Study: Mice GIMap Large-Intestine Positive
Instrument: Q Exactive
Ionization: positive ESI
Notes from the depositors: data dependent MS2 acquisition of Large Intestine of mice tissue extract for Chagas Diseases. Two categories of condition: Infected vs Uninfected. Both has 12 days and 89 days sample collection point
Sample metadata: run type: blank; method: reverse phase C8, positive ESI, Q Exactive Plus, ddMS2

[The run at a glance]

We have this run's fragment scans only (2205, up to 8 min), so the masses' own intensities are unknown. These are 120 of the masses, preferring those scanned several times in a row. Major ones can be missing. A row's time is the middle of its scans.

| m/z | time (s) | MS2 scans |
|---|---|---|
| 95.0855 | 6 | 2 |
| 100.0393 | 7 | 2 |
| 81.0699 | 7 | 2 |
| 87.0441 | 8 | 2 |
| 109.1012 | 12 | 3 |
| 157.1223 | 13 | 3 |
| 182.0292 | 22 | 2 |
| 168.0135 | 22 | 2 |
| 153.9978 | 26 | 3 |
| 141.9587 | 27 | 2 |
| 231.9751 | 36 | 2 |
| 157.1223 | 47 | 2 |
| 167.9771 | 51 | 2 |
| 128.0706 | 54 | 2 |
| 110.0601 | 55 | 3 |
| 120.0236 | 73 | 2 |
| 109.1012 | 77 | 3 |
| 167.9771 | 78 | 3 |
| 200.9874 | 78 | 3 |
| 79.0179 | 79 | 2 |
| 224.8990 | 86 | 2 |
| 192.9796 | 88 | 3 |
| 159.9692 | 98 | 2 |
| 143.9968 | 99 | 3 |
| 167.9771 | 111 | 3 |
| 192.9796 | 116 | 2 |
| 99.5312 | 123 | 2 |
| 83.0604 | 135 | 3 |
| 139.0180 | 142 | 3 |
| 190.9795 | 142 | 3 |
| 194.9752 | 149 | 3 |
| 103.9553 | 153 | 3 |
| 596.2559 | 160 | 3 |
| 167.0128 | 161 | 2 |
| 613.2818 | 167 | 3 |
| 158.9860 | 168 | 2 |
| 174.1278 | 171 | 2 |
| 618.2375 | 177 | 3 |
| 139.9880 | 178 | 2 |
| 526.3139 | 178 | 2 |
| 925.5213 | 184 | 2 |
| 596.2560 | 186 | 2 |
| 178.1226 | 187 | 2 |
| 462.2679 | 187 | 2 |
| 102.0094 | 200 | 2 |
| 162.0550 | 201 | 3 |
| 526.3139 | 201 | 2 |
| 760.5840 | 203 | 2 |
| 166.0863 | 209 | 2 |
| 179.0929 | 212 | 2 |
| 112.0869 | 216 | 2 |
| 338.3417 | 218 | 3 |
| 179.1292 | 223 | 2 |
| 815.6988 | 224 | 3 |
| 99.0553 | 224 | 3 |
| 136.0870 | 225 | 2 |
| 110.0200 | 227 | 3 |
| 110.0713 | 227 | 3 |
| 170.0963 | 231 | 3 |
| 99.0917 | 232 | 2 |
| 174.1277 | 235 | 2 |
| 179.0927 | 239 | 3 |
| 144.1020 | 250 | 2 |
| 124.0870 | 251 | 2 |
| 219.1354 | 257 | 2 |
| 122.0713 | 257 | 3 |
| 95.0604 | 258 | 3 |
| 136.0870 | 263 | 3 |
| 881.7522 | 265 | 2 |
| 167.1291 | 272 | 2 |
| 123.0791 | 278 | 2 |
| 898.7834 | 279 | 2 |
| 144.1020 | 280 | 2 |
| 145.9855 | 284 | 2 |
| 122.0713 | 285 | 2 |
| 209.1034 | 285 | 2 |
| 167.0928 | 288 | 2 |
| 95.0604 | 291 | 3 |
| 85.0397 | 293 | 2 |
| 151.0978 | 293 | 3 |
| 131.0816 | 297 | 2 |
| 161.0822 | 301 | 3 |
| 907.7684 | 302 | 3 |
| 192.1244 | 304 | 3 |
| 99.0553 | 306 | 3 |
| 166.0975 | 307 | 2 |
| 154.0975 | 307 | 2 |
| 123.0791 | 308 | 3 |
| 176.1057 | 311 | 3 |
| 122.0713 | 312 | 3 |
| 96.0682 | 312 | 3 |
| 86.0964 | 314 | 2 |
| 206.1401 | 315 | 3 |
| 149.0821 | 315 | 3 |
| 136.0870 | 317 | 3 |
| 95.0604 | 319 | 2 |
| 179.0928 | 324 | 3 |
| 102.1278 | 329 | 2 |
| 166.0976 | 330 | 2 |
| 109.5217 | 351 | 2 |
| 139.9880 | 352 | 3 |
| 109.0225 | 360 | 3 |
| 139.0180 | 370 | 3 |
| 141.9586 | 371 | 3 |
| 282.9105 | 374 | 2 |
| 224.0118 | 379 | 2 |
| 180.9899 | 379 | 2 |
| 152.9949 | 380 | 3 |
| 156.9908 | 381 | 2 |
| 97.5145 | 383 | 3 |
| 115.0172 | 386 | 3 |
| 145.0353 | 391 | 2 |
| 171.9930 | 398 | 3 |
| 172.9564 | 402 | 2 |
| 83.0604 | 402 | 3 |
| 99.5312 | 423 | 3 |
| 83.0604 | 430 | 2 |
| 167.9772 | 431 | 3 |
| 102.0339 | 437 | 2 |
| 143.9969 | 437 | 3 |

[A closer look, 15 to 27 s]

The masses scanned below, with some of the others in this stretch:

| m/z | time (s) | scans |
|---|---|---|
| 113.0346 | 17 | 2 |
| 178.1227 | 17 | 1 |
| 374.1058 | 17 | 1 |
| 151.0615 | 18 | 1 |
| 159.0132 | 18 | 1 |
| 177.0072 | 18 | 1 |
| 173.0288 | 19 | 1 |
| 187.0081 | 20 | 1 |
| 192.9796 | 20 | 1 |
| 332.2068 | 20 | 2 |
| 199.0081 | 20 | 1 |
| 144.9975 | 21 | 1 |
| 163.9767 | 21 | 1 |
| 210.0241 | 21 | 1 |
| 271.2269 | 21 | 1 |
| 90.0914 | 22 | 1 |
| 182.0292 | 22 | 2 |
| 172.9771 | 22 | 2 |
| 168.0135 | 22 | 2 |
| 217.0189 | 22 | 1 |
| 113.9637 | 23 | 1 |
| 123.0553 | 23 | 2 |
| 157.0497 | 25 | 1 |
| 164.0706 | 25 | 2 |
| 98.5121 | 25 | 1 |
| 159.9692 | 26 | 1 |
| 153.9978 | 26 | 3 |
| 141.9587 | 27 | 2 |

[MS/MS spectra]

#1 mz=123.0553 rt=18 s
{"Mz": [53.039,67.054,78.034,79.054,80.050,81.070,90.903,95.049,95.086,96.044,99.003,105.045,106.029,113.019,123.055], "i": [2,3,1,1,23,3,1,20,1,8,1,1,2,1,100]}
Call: Peaks explained: 96.044 C5H6NO+, 80.050 C5H6N+, 67.054 C5H7+. [M+H]+ of C6H6N2O; a weak lead is Nicotinamide, NC(=O)c1cccnc1 or something close to it. Class: Pyridines and derivatives.
Possible structures for C6H6N2O [M+H]+ (probability):
Nicotinamide, NC(=O)c1cccnc1 (0.41)
not listed (0.59)

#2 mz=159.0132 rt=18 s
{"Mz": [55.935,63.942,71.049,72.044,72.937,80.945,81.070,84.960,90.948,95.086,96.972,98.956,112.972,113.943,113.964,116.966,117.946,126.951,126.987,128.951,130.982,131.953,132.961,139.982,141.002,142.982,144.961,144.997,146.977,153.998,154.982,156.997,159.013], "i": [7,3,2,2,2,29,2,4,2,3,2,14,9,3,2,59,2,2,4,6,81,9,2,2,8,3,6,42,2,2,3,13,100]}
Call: Reads as inorganic or metal-containing ion.

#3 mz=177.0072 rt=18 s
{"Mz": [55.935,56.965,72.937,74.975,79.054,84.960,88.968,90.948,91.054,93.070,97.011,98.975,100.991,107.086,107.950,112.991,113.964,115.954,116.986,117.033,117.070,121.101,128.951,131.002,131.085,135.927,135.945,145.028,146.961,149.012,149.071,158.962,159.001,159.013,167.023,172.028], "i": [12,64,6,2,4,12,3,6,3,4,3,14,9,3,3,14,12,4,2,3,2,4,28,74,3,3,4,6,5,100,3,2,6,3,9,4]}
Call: Reads as inorganic or metal-containing ion.

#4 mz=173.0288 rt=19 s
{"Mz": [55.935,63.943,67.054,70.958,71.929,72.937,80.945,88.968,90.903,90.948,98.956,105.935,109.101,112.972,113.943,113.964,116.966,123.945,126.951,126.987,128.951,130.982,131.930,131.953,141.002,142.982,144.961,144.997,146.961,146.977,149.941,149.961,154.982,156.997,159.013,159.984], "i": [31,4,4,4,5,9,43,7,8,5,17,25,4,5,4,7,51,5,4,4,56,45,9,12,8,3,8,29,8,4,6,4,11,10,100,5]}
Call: Reads as inorganic or metal-containing ion.

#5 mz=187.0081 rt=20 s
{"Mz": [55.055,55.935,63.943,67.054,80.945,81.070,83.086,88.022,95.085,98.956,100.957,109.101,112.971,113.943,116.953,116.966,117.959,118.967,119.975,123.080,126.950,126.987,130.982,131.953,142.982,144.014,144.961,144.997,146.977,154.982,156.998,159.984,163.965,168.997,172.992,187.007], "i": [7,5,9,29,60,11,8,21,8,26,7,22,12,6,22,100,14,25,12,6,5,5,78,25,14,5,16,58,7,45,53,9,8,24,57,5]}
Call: Reads as inorganic or metal-containing ion. This scan alone may not settle the call.

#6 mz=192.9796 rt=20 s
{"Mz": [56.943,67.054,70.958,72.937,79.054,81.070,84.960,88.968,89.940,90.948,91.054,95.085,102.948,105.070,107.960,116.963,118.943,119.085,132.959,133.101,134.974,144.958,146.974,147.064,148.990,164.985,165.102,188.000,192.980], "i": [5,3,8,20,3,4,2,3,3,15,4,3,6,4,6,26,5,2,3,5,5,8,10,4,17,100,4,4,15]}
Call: Probably not a sample metabolite as such: iron adduct ion, FeC4H9O5+.

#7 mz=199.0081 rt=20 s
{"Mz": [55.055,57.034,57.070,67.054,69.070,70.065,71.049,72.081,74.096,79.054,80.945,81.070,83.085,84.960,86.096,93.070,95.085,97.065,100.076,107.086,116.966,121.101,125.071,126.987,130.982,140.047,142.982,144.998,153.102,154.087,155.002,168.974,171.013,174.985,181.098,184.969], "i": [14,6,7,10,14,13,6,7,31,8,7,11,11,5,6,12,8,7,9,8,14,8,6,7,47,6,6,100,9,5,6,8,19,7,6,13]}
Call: Precursor loses CO to 171.013. Small ions: 79.054 C6H7+, 57.034 C3H5O+.

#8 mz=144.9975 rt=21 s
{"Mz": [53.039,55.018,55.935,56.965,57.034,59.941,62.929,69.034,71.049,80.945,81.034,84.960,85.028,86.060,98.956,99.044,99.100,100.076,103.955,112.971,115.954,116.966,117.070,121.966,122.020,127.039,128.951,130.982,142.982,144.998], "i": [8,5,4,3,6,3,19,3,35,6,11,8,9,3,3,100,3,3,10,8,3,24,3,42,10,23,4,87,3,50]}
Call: Reads as inorganic or metal-containing ion. This scan alone may not settle the call.

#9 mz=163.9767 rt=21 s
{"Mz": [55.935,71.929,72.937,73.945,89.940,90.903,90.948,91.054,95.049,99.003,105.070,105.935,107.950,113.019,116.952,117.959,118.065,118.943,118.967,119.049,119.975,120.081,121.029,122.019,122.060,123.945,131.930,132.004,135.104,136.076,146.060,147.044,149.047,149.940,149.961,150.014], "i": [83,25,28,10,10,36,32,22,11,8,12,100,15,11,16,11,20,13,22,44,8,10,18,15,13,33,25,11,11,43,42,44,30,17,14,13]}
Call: Reads as inorganic or metal-containing ion.

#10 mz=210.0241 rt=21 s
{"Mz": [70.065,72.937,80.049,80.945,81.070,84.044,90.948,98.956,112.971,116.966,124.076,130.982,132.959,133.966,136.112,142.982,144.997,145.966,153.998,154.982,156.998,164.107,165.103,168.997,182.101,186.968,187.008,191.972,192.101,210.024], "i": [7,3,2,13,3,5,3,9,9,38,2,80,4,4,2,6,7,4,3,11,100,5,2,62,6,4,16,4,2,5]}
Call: Peaks explained: 168.997 C4H4ClF2N2O+, 156.998 C3H4ClF2N2O+, 154.982 C3H2ClF2N2O+, 144.997 C2H4ClF2N2O+. Precursor ion composition C6H7ClF2N3O+; no structure assigned.

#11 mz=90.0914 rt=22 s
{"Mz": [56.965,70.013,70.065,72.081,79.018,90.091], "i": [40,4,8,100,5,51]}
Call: [M+H]+ of C4H11NO; a weak lead is Dimethylethanolamine, CN(C)CCO or something close to it. Class: Organonitrogen compounds.
Possible structures for C4H11NO [M+H]+ (probability):
Dimethylethanolamine, CN(C)CCO (0.49)
not listed (0.51)

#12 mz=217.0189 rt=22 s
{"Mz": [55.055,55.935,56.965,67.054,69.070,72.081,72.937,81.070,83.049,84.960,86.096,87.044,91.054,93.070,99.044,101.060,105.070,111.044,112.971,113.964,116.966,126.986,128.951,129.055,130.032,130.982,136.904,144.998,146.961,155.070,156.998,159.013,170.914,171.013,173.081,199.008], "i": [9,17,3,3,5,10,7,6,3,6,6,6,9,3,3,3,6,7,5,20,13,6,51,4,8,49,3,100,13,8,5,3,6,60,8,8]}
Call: Precursor loses CH2O2 to 171.013.

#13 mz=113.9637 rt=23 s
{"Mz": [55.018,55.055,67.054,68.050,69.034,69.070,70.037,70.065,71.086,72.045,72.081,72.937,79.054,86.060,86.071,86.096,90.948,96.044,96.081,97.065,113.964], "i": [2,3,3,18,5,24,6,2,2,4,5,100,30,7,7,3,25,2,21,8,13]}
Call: Probably not a sample metabolite as such: iron adduct ion, FeC2H4NO+.

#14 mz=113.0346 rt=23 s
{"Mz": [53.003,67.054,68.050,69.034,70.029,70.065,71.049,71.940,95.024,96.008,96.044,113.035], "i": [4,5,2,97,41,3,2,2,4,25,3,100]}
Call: Assigned product ions: 96.008 C4H2NO2+, 70.029 C3H4NO+, 53.003 C3HO+. Ion formula C4H5N2O2+; adduct and structure open.

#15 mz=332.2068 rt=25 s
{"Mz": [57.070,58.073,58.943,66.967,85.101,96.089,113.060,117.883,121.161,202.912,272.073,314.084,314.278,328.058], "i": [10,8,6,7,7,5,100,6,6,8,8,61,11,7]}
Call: Best ion formula, uncertain: C16H30NO6+. This scan alone may not settle the call.

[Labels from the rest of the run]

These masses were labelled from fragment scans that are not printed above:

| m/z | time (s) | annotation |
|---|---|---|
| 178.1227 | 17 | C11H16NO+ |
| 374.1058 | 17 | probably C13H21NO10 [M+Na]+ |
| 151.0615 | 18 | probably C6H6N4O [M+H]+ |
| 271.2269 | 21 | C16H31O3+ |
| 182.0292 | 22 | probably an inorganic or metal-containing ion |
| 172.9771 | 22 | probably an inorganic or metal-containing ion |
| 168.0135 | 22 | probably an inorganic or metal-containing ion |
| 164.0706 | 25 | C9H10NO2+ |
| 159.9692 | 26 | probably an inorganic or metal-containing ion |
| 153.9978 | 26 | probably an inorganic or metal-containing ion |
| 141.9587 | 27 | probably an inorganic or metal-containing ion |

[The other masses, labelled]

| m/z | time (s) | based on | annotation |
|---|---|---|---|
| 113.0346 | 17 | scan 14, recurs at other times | probably C4H5N2O2+ (perhaps background, or a peak's tail) |
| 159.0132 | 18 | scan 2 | probably an inorganic or metal-containing ion |
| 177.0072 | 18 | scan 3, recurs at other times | probably an inorganic or metal-containing ion (perhaps background, or a peak's tail) |
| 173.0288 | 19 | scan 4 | probably an inorganic or metal-containing ion |
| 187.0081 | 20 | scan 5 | probably an inorganic or metal-containing ion |
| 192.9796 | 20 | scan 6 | probably an iron adduct ion |
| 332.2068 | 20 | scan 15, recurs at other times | tentatively C16H30NO6+ (perhaps background, or a peak's tail) |
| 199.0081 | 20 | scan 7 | unlabelled |
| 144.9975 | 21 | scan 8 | probably an inorganic or metal-containing ion |
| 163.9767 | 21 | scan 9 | probably an inorganic or metal-containing ion |
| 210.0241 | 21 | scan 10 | C6H7ClF2N3O+ |
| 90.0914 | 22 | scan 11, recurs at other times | tentatively Dimethylethanolamine or an isomer, C4H11NO [M+H]+ (perhaps background, or a peak's tail) |
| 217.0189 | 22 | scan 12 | unlabelled |
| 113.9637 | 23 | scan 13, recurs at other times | probably an iron adduct ion (perhaps background, or a peak's tail) |
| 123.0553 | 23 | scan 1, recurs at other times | tentatively Nicotinamide or an isomer, C6H6N2O [M+H]+ (perhaps background, or a peak's tail) |
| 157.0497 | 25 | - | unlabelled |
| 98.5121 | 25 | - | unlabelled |